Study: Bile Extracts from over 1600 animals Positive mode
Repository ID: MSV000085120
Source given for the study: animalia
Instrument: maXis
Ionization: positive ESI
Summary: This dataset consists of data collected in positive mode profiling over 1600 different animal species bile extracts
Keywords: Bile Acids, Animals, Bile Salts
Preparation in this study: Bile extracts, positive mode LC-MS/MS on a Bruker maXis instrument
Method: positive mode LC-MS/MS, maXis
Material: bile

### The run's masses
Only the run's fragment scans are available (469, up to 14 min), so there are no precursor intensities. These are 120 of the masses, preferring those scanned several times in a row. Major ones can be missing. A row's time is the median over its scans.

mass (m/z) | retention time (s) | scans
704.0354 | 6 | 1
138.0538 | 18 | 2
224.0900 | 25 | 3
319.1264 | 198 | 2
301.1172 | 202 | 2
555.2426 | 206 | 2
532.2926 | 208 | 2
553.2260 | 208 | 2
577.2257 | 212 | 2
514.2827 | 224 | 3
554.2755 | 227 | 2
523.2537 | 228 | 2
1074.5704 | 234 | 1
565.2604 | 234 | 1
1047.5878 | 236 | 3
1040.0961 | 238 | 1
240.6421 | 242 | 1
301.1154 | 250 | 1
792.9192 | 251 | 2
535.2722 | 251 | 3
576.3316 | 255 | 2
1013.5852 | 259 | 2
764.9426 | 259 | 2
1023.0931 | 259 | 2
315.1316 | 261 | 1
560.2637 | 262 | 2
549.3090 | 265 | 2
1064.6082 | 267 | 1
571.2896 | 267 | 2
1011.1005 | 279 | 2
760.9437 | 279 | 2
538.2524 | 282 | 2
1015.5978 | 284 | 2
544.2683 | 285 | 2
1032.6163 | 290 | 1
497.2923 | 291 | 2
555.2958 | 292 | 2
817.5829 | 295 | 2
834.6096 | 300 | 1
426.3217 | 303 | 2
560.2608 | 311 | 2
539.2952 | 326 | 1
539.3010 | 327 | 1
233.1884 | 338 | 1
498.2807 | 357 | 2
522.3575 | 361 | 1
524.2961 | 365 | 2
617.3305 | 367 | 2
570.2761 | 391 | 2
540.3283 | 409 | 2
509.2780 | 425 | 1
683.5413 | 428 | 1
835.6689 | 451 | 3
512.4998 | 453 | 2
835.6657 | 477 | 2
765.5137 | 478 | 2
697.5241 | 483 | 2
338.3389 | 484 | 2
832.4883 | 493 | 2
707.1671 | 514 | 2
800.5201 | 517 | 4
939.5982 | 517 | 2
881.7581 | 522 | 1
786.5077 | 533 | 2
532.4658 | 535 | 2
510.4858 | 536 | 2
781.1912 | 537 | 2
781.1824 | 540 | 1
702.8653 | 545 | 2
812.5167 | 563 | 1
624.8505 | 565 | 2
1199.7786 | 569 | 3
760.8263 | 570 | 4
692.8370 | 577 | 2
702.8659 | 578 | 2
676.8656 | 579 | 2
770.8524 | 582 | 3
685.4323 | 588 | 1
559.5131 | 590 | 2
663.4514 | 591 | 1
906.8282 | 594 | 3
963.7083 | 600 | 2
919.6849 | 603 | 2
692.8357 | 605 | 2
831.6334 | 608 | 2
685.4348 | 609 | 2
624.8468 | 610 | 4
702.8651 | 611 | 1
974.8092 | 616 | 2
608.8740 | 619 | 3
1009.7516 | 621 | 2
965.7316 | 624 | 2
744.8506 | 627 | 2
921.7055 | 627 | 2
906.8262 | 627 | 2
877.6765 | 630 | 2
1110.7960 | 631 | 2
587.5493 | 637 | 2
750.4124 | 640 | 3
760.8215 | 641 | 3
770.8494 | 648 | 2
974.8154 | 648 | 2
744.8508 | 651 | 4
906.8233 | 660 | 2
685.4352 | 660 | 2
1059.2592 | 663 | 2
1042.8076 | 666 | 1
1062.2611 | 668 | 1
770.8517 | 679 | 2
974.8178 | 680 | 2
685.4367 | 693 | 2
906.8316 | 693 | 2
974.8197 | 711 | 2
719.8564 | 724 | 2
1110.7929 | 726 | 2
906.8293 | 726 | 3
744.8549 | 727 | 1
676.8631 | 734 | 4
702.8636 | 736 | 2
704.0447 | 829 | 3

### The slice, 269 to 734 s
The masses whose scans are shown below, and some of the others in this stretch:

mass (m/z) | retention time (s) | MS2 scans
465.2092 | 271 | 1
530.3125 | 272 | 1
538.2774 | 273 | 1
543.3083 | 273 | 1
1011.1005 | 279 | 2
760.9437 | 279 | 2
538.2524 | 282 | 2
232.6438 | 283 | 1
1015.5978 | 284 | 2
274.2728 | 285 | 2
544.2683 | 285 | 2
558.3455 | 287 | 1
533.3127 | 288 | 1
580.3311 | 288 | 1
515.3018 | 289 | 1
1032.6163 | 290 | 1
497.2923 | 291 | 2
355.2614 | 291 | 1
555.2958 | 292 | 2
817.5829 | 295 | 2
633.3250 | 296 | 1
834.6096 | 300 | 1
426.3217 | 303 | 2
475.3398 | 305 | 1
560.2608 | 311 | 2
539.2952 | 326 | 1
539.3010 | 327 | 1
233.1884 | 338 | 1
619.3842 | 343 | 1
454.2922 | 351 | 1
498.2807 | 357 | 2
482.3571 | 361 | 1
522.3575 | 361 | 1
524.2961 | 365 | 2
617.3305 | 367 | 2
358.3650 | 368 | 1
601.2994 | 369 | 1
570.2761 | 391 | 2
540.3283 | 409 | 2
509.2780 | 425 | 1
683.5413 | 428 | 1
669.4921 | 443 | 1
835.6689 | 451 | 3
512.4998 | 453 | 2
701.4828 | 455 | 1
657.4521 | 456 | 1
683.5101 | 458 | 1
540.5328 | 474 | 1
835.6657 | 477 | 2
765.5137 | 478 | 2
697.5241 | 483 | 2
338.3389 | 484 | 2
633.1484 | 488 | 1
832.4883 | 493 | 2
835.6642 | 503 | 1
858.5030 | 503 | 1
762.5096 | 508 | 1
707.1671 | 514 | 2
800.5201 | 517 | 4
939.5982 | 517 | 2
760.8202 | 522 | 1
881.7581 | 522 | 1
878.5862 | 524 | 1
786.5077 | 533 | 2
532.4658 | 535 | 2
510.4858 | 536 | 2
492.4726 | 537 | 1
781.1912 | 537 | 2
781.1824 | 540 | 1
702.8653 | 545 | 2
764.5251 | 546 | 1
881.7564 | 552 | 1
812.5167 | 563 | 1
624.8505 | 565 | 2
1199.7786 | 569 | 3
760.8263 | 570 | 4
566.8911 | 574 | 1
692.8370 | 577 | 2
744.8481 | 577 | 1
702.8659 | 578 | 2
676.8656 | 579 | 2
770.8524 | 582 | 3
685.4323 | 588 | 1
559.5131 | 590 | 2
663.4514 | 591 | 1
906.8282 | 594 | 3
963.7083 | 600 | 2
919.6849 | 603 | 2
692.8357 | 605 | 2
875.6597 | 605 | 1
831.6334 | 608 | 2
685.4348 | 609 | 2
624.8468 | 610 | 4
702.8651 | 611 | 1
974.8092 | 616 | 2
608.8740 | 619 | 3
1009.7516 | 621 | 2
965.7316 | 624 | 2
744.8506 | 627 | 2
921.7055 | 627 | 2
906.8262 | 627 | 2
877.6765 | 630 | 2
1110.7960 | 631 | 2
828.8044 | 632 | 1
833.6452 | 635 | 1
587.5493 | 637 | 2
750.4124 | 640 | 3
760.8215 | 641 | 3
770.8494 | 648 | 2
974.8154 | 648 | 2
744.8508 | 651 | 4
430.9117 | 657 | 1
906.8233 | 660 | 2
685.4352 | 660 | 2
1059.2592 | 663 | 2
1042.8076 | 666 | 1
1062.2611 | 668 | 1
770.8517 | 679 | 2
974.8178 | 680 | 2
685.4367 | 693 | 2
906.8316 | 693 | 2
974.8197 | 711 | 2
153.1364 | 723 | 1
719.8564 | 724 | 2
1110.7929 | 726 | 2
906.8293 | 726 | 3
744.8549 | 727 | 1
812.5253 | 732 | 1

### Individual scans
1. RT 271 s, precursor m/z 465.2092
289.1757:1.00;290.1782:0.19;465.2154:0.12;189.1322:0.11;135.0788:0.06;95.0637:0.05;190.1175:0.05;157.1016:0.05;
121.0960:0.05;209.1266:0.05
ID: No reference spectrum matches. Formula: undetermined. Mass differences fit C6H8O6 to 289.1757. Fragments with one fitting formula: 157.1016 C12H13+.

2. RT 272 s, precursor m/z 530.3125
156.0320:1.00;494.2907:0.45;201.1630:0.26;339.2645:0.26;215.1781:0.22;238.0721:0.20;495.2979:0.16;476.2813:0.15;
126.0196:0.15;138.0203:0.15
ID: Level 3: related to the [M+H]+ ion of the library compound, CC(CCC(=O)NCC(C)(C)S(=O)(=O)O)C1CCC2C3C(O)CC4CC(O)CCC4(C)C3CCC12C, with +O -CH2 (+1.9793 Da). Formula C27H47NO7S, [M+H]+. The scaffold is a hypothesis.
Peaks: 494.2907 C27H44NO5S+ (2 H2O lost); 215.1781 C16H23+; 201.1630 C15H21+; 156.0320 C3H10NO4S+

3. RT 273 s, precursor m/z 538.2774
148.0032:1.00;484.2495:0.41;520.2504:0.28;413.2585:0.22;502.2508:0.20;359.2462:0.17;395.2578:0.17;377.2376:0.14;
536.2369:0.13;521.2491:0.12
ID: Taurocholic acid, CC(CCC(=O)NCCS(=O)(=O)O)C1CCC2C3C(O)CC4CC(O)CCC4(C)C3CC(O)C12C or a close isomer (C26H45NO7S, [M+Na]+). (p = 0.93). Likely class: Steroids and steroid derivatives.
Structure candidates for C26H45NO7S [M+Na]+, most likely first: Taurocholic acid, CC(CCC(=O)NCCS(=O)(=O)O)C1CCC2C3C(O)CC4CC(O)CCC4(C)C3CC(O)C12C, p=0.20; CC(CCC(=O)NCCS(=O)(=O)O)C1CCC2C3C(O)CC4CC(O)CCC4(C)C3(O)CCC12C, p=0.06; CC(CCC(=O)NCCS(=O)(=O)O)C1CCC2(O)C3C(O)CC4CC(O)CCC4(C)C3CCC12C, p=0.05; taurohyocholic acid, CC(CCC(=O)NCCS(=O)(=O)O)C1CCC2C3C(O)C(O)C4CC(O)CCC4(C)C3CCC12C, p=0.04; CC(CC(=O)NCCS(=O)(=O)O)CC1CCC2C3C(O)CC4CC(O)CCC4(C)C3CC(O)C12C, p=0.03; not listed, p=0.62
Peaks: 521.2491 C26H42NaO7S+ (NH3 lost)

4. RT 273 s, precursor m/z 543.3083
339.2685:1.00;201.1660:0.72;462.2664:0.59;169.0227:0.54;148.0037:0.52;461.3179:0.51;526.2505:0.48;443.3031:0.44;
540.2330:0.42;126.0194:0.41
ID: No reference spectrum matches. Ranked ion formulas (unconfirmed): C27H47N2O7S+ 0.11. Fragments with one fitting formula: 169.0227 C6H5N2O4+, 126.0194 C5H4NO3+.

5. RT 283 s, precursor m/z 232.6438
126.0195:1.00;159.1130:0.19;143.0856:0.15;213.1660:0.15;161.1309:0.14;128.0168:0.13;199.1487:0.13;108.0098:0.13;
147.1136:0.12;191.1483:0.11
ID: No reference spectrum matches. Formula: undetermined.

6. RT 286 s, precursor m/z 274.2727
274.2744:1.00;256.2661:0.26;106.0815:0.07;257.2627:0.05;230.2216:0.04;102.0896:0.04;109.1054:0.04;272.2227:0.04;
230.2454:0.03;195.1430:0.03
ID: Ion C16H36NO2+, likely [M+H]+ of C16H35NO2; structure open.

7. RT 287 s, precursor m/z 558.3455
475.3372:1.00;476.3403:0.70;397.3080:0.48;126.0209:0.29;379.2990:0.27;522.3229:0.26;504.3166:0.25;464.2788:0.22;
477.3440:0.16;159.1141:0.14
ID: Best ion formula, uncertain: C29H52NO7S+. (p = 0.80). Likely class: Steroids and steroid derivatives.
Structure candidates for C29H51NO7S [M+H]+, most likely first: CC(CCCC(C)C1CCC2C3C(O)CC4CC(O)CCC4(C)C3CC(O)C12C)C(=O)NCCS(=O)(=O)O, p=0.15; CCC1C(O)C2C(CC(O)C3(C)C(C(C)CCC(=O)N(C)CCS(=O)(=O)O)CCC23)C2(C)CCC(O)CC12, p=0.04; CC(CCCC(C)C1CCC2C3C(O)CC4CC(O)CC(O)C4(C)C3CCC12C)C(=O)NCCS(=O)(=O)O, p=0.03; not listed, p=0.78
Peaks: 522.3229 C29H48NO5S+ (2 H2O lost); 504.3166 C29H46NO4S+ (3 H2O lost); 475.3372 C29H47O5+; 397.3080 C27H41O2+; 126.0209 C2H8NO3S+

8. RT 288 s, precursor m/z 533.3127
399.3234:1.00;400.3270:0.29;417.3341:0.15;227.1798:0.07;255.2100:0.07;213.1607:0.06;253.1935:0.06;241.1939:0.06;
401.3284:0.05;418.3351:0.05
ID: Composition C27H49O8S+; not identified further. Much of the strong signal is not assigned to this ion.

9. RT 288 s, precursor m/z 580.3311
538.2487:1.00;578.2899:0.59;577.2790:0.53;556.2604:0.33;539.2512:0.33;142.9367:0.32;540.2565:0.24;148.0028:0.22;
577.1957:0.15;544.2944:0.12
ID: Best ion formula, uncertain: C29H51NNaO7S+. A better scan would help confirm this. Much of the strong signal is not assigned to this ion.

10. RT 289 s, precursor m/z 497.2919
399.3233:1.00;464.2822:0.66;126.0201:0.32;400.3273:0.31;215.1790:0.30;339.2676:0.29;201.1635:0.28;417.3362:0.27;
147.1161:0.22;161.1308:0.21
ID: 5b-Cyprinol sulfate, CC(CCCC(CO)COS(=O)(=O)O)C1CCC2C3C(O)CC4CC(O)CCC4(C)C3CC(O)C12C or a close isomer (C27H48O8S, [M+H-2H2O]+). (p = 0.94). Likely class: Steroids and steroid derivatives.
Structure candidates for C27H48O8S [M+H-2H2O]+, most likely first: 5b-Cyprinol sulfate, CC(CCCC(CO)COS(=O)(=O)O)C1CCC2C3C(O)CC4CC(O)CCC4(C)C3CC(O)C12C, p=0.28; not listed, p=0.72
Peaks: 417.3362 C27H45O3+ (SO3 lost); 399.3233 C27H43O2+ (H2O4S lost); 339.2676 C24H35O+; 215.1790 C16H23+; 201.1635 C15H21+; 161.1308 C12H17+; 147.1161 C11H15+

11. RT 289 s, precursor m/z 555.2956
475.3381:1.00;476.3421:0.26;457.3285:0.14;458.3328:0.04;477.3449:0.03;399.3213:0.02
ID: Ion C27H48NaO8S+, likely [M+Na]+ of C27H48O8S; structure open. (p = 1.00). Likely class: Steroids and steroid derivatives.
Peaks: 475.3381 C27H48NaO5+ (SO3 lost); 457.3285 C27H46NaO4+ (H2O4S lost)

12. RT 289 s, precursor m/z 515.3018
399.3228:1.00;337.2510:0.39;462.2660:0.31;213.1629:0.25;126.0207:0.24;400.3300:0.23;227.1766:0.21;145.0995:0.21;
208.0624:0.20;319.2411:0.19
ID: Elutes with scan 10, and together they fit one molecule, C27H48O8S, as [M+H-2H2O]+ there and [M+H-H2O]+ here. The ion is then C27H47O7S+.

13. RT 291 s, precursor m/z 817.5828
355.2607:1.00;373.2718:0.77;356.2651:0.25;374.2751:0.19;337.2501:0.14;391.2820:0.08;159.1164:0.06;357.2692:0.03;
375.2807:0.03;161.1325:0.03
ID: Composition C48H81O10+; not identified further. (p = 1.00). Likely class: Steroids and steroid derivatives.
Peaks: 391.2820 C24H39O4+; 373.2718 C24H37O3+; 355.2607 C24H35O2+; 337.2501 C24H33O+; 159.1164 C12H15+

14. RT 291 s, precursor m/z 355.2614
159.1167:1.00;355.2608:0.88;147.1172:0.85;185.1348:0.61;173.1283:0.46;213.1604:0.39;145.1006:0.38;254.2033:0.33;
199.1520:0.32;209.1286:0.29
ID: Composition C24H35O2+; not identified further.

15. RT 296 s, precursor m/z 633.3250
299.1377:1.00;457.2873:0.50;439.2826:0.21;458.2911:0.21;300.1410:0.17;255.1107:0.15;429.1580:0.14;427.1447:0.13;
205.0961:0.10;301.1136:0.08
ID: Composition C32H50NaO11+; not identified further. A better scan would help confirm this.

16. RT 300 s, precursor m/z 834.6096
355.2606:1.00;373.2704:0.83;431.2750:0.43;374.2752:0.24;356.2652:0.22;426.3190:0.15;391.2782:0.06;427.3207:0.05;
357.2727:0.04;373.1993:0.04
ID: Composition C48H84NO10+; not identified further. (p = 0.97). Likely class: Steroids and steroid derivatives.
Peaks: 426.3190 C24H44NO5+; 373.2704 C24H37O3+; 355.2606 C24H35O2+

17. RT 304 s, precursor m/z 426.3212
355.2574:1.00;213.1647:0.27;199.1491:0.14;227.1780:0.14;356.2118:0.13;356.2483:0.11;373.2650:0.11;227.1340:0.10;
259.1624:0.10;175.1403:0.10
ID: Composition C24H44NO5+; not identified further. Much of the strong signal is not assigned to this ion.

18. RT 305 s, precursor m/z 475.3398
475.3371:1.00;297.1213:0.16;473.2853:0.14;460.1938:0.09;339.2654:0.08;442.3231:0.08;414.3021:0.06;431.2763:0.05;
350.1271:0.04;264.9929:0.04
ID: Composition C27H48NaO5+; not identified further. This ion alone may not settle the call.

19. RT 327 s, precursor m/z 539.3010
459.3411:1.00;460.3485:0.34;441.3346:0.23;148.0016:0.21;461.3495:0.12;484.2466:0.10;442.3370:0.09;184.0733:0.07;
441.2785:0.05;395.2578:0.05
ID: Ion C27H48NaO7S+, likely [M+Na]+ of C27H48O7S; structure open. (p = 0.81). Likely class: Steroids and steroid derivatives.
Peaks: 459.3411 C27H48NaO4+ (SO3 lost); 441.3346 C27H46NaO3+ (H2O4S lost)

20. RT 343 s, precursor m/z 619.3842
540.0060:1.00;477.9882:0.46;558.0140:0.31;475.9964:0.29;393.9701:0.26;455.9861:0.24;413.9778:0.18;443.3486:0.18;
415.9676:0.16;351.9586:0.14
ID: Composition C35H55O9+; not identified further. A better scan would help confirm this. Much of the strong signal is not assigned to this ion.

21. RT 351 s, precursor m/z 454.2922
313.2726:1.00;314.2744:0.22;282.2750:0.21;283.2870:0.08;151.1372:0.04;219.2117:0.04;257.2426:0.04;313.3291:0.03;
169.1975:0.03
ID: lysophosphatidylethanolamine; LPE 16:0; C21H44NO7P; [M+H]+.
Peaks: 313.2726 C19H37O3+

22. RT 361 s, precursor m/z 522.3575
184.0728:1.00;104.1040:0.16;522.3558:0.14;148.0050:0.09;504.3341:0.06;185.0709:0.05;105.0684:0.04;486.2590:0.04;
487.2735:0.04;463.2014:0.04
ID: Composition C26H53NO7P+; not identified further. (p = 1.00). Likely class: Glycerophospholipids.
Peaks: 522.3558 C26H53NO7P+ (precursor); 184.0728 C5H15NO4P+; 105.0684 C8H9+

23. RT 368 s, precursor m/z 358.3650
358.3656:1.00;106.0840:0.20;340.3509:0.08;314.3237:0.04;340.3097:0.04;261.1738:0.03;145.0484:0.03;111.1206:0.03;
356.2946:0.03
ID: Composition C22H48NO2+; not identified further. A better scan would help confirm this.

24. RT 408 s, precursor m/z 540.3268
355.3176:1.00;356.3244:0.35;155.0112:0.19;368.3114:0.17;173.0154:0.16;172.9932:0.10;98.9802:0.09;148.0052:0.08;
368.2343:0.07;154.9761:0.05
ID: Composition C25H51NO9P+; not identified further. (p = 1.00). Likely class: Glycerophospholipids.
Peaks: 355.3176 C22H43O3+

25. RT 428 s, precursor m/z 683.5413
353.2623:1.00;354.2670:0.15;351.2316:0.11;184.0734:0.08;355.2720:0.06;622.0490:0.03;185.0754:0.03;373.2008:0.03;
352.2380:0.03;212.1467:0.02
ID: Composition C38H76NaO8+; not identified further. Much of the strong signal is not assigned to this ion.

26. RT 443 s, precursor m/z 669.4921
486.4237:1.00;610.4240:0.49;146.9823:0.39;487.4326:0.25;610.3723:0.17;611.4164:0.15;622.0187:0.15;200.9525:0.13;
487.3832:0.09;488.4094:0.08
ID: Likely the lipid SM 30:1;O2 (C35H71N2O6P, [M+Na]+). A better scan would help confirm this. (p = 0.71).
Peaks: 611.4164 C31H61N2NaO6P+ (C4H10 lost); 610.4240 C32H62NNaO6P+ (C3H9N lost); 146.9823 C2H5NaO4P+

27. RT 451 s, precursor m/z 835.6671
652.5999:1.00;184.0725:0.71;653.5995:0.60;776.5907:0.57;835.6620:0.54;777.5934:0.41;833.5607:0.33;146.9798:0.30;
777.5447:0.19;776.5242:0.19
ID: Lipid SM 42:2;O2 (C47H93N2O6P, [M+Na]+); chains and positions are not fixed. (p = 0.94).
Peaks: 835.6620 C47H93N2NaO6P+ (precursor); 777.5934 C43H83N2NaO6P+ (C4H10 lost); 776.5907 C44H84NNaO6P+ (C3H9N lost)

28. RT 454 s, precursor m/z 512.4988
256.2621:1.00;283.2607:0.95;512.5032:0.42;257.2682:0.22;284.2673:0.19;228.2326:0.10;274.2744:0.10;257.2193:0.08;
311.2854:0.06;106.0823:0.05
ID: Composition C32H66NO3+; not identified further. (p = 0.94). Likely class: Fatty Acyls.
Peaks: 512.5032 C32H66NO3+ (precursor); 283.2607 C18H35O2+; 274.2744 C16H36NO2+; 256.2621 C16H34NO+; 228.2326 C14H30NO+

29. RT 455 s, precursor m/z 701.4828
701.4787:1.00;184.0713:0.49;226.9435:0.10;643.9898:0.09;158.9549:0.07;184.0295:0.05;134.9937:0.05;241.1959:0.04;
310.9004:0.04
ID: Best ion formula, uncertain: C37H70N2O8P+.
Peaks: 701.4787 C37H70N2O8P+ (precursor); 241.1959 C18H25+

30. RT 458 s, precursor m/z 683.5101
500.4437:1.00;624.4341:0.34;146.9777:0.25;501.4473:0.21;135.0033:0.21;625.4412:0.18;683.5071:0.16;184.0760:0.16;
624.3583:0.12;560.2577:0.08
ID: Ion C36H73N2NaO6P+, likely [M+Na]+ of C36H73N2O6P; structure open. (p = 0.94).
Peaks: 683.5071 C36H73N2NaO6P+ (precursor); 624.4341 C33H64NNaO6P+ (C3H9N lost); 184.0760 C12H10NO+

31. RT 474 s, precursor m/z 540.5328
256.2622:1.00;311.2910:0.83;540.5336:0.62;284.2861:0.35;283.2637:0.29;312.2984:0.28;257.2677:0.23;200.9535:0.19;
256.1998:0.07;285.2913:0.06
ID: Best ion formula, uncertain: C34H70NO3+. A better scan would help confirm this.

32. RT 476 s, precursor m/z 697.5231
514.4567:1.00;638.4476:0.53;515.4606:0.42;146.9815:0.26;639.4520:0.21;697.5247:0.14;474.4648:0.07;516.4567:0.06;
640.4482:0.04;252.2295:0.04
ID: Ion C37H75N2NaO6P+, likely [M+Na]+ of C37H75N2O6P; structure open. (p = 0.98). Likely class: Sphingolipids.
Peaks: 697.5247 C37H75N2NaO6P+ (precursor); 638.4476 C34H66NNaO6P+ (C3H9N lost); 146.9815 C2H5NaO4P+

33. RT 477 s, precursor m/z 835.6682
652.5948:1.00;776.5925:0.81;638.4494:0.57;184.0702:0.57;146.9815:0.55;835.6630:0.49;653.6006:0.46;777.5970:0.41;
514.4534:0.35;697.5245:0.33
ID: Likely the lipid SM 42:2;O2 (C47H93N2O6P, [M+Na]+). (p = 0.76).
Peaks: 835.6630 C47H93N2NaO6P+ (precursor); 776.5925 C44H84NNaO6P+ (C3H9N lost); 638.4494 C34H66NNaO6P+; 146.9815 C2H5NaO4P+

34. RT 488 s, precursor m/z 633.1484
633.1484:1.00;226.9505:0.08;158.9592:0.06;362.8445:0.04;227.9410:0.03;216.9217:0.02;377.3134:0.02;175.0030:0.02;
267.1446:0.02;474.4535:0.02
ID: Reads as siloxane background ion. A better scan would help confirm this. (p = 0.93)

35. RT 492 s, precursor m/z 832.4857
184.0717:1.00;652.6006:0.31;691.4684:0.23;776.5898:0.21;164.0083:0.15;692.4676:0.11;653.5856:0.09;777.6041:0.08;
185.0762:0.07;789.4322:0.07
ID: Best ion formula, uncertain: C47H72NNaO8P+. (p = 0.88). Likely class: Glycerophospholipids. This ion alone may not settle the call.
Peaks: 691.4684 C45H64NaO4+; 164.0083 C2H8NNaO4P+

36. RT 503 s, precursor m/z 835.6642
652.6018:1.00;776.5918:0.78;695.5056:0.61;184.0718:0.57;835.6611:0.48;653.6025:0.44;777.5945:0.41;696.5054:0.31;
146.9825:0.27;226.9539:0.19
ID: Likely the lipid SM 42:2;O2 (C47H93N2O6P, [M+Na]+). (p = 0.76).
Peaks: 835.6611 C47H93N2NaO6P+ (precursor); 776.5918 C44H84NNaO6P+ (C3H9N lost); 695.5056 C37H73N2NaO6P+; 146.9825 C2H5NaO4P+

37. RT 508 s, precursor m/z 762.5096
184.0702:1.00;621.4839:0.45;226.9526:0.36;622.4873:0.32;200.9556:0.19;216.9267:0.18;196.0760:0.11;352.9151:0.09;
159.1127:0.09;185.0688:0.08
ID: Composition C43H73NO8P+; not identified further. A better scan would help confirm this.

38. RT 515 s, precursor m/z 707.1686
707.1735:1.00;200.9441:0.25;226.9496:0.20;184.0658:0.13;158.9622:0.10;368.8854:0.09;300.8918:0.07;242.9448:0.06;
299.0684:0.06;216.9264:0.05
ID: Reads as siloxane background ion. A better scan would help confirm this. (p = 0.93)

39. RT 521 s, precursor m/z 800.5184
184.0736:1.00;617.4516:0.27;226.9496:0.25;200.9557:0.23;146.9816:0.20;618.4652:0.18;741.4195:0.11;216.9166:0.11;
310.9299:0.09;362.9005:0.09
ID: Best ion formula, uncertain: C46H75NO8P+. (p = 0.76). Likely class: Glycerophospholipids.
Peaks: 184.0736 C5H15NO4P+

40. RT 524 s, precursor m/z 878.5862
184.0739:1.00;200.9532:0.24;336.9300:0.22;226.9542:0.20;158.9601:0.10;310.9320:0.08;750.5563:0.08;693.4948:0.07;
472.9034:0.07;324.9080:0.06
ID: Tentatively the lipid PS 43:6 (C49H84NO10P, [M+H]+). (p = 0.59)

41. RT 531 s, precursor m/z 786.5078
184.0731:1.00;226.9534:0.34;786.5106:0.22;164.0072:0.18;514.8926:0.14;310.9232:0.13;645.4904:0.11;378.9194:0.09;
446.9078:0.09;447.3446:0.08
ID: Best ion formula, uncertain: C45H73NO8P+. (p = 0.56).
Peaks: 786.5106 C45H73NO8P+ (precursor); 645.4904 C43H65O4+; 447.3446 C28H47O4+; 184.0731 C5H15NO4P+

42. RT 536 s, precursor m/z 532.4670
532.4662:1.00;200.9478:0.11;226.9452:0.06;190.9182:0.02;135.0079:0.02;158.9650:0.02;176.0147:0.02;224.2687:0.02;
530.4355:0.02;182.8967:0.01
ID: Composition C32H63NNaO3+; not identified further. This ion alone may not settle the call.

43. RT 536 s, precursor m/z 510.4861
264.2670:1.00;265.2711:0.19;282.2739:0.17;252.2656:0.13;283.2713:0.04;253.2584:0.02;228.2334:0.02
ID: Ion C32H64NO3+, likely [M+H]+ of C32H63NO3; structure open. (p = 0.80). Likely class: Sphingolipids. A better scan would help confirm this.
Peaks: 264.2670 C18H34N+

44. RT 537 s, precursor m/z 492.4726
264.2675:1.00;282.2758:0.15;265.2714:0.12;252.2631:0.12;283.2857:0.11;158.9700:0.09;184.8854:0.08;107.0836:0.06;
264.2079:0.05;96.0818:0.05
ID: Best ion formula, uncertain: C32H62NO2+. This ion alone may not settle the call. (p = 0.79).
Peaks: 264.2675 C18H34N+; 96.0818 C6H10N+

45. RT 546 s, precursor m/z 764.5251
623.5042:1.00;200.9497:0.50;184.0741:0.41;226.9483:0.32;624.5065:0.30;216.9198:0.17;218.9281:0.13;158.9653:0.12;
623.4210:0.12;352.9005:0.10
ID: Best ion formula, uncertain: C43H75NO8P+.

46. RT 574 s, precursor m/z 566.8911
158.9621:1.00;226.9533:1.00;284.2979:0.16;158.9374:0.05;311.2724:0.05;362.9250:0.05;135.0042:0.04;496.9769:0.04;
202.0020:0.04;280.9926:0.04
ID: Reads as salt cluster ion. (p = 0.80)

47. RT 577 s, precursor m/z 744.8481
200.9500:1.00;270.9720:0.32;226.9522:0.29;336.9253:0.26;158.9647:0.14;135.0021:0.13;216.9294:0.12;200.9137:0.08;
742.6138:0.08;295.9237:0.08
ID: Probably not a sample metabolite as such: salt cluster ion, C9H11N2O22Na9K+. (p = 0.62)

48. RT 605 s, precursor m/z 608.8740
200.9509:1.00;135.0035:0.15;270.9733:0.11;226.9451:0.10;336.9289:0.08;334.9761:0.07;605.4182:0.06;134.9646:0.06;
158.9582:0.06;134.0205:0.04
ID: Reads as inorganic or metal-containing ion. (p = 0.80)

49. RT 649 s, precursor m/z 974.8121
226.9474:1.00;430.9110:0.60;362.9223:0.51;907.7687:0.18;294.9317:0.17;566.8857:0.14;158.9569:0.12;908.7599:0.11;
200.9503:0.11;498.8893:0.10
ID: Best ion formula, uncertain: C63H108NO6+. A better scan would help confirm this. Much of the strong signal is not assigned to this ion.

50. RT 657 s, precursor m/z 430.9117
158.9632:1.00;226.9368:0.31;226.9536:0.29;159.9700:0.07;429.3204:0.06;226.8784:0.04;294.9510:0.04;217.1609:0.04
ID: Reads as salt cluster ion. (p = 0.89)

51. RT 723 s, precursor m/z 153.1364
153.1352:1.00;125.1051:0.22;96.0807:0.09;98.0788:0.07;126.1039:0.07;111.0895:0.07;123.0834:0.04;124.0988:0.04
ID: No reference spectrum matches. Formula: undetermined. Mass differences fit C2H4 to 125.1051, C3H6 to 111.0895.

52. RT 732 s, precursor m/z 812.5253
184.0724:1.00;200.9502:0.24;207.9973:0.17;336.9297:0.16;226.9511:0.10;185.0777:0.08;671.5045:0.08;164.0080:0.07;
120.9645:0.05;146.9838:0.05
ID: Best ion formula, uncertain: C47H75NO8P+. (p = 0.56). Likely class: Glycerophospholipids.
Peaks: 671.5045 C45H67O4+; 184.0724 C5H15NO4P+; 146.9838 C4H4O4P+

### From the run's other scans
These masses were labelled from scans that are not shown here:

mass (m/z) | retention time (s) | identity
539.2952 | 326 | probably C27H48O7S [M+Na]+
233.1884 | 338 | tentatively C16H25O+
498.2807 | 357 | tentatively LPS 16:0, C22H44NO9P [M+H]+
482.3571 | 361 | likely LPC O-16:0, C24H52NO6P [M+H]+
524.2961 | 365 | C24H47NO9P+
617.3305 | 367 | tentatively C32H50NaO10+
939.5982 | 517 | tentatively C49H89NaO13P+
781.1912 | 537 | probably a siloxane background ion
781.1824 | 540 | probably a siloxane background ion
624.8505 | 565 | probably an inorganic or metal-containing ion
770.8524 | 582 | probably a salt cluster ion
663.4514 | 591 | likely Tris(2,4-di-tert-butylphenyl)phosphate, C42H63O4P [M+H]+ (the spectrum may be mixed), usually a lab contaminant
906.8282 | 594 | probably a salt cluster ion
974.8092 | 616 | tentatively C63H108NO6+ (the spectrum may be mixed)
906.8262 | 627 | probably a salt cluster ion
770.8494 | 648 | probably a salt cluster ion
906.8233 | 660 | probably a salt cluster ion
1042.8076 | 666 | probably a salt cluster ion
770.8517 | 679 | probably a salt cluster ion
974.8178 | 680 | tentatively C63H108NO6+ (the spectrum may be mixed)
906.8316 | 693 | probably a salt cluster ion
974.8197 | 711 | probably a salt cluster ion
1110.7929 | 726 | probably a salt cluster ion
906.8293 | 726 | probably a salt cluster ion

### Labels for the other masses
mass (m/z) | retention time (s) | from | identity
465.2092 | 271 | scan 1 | no label
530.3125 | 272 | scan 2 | probably C27H47NO7S [M+H]+
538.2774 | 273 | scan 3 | Taurocholic acid or an isomer, C26H45NO7S [M+Na]+
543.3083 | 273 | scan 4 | no label
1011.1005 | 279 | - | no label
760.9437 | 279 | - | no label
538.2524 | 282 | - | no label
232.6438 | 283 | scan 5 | no label
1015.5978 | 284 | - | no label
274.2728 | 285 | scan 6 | probably C16H35NO2 [M+H]+
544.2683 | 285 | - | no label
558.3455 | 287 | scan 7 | tentatively C29H52NO7S+
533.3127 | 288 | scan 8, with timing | probably [M+H]+ of the molecule that gives 555.2958 (C27H48O8S)
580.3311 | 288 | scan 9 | tentatively C29H51NNaO7S+ (the spectrum may be mixed)
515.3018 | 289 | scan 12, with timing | probably [M+H-H2O]+ of the molecule that gives 497.2923 (5b-Cyprinol sulfate or an isomer)
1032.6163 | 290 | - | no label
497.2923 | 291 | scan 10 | 5b-Cyprinol sulfate or an isomer, C27H48O8S [M+H-2H2O]+
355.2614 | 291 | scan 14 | probably C24H35O2+
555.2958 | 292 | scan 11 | probably C27H48O8S [M+Na]+
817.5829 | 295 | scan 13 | C48H81O10+
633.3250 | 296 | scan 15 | probably C32H50NaO11+
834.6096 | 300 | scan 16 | C48H84NO10+
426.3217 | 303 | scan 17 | probably C24H44NO5+ (the spectrum may be mixed)
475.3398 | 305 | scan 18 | probably C27H48NaO5+
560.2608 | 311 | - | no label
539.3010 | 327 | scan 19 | probably C27H48O7S [M+Na]+
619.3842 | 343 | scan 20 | probably C35H55O9+ (the spectrum may be mixed)
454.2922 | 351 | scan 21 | LPE 16:0, C21H44NO7P [M+H]+
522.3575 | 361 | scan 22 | C26H53NO7P+
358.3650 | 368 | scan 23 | probably C22H48NO2+
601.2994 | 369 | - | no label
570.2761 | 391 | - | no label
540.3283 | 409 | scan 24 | C25H51NO9P+
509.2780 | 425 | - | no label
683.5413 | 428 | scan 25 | probably C38H76NaO8+ (the spectrum may be mixed)
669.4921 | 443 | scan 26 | likely SM 30:1;O2, C35H71N2O6P [M+Na]+
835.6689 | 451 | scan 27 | SM 42:2;O2, C47H93N2O6P [M+Na]+
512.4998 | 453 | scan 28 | C32H66NO3+
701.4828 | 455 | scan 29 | tentatively C37H70N2O8P+
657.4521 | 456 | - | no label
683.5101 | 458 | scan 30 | probably C36H73N2O6P [M+Na]+
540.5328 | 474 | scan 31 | tentatively C34H70NO3+
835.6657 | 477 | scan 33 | likely SM 42:2;O2, C47H93N2O6P [M+Na]+
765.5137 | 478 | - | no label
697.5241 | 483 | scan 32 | probably C37H75N2O6P [M+Na]+
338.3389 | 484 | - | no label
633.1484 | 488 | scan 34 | probably a siloxane background ion
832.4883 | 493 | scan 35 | tentatively C47H72NNaO8P+
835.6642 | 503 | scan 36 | likely SM 42:2;O2, C47H93N2O6P [M+Na]+
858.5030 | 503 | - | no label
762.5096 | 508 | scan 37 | probably C43H73NO8P+
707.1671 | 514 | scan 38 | probably a siloxane background ion
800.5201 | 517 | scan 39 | tentatively C46H75NO8P+
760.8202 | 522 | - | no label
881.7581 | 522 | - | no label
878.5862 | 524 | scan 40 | tentatively PS 43:6, C49H84NO10P [M+H]+
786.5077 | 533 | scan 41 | tentatively C45H73NO8P+
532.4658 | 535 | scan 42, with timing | probably [M+Na]+ of the molecule that gives 510.4858 (C32H63NO3)
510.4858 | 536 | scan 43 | probably C32H63NO3 [M+H]+
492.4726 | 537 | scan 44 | tentatively C32H62NO2+
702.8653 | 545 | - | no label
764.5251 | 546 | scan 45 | tentatively C43H75NO8P+
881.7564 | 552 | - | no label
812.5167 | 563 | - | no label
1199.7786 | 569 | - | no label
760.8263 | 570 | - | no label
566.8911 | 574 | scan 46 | probably a salt cluster ion
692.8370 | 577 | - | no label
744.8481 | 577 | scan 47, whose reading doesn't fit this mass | no label
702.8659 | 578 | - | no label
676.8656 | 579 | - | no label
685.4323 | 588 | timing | probably [M+Na]+ of the molecule that gives 663.4514 (likely Tris(2,4-di-tert-butylphenyl)phosphate), usually a lab contaminant
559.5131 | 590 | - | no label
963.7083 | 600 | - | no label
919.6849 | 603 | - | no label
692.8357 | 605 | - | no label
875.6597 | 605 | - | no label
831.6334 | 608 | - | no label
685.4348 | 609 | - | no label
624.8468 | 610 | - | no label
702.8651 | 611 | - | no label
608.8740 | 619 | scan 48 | probably an inorganic or metal-containing ion
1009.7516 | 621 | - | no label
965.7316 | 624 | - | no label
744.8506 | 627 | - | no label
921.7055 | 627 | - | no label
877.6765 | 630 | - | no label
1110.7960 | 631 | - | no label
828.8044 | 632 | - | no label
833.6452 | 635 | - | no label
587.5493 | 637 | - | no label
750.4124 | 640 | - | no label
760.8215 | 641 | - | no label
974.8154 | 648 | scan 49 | tentatively C63H108NO6+ (the spectrum may be mixed)
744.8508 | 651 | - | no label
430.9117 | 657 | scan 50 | probably a salt cluster ion
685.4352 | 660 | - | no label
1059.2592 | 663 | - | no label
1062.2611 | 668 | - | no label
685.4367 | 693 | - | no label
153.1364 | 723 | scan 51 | no label
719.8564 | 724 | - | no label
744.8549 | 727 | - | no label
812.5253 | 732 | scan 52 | tentatively C47H75NO8P+

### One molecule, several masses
- At 291 s, 2 masses probably come from one molecule, 5b-Cyprinol sulfate or an isomer (C27H48O8S): 497.2923 [M+H-2H2O]+ and 515.3018 [M+H-H2O]+.
- At 292 s, 2 masses probably come from one molecule, C27H48O8S: 555.2958 [M+Na]+ and 533.3127 [M+H]+.
- At 536 s, 2 masses probably come from one molecule, C32H63NO3: 510.4858 [M+H]+ and 532.4658 [M+Na]+.
- At 591 s, 2 masses probably come from one molecule, likely Tris(2,4-di-tert-butylphenyl)phosphate (C42H63O4P), usually a lab contaminant: 663.4514 [M+H]+ and 685.4323 [M+Na]+.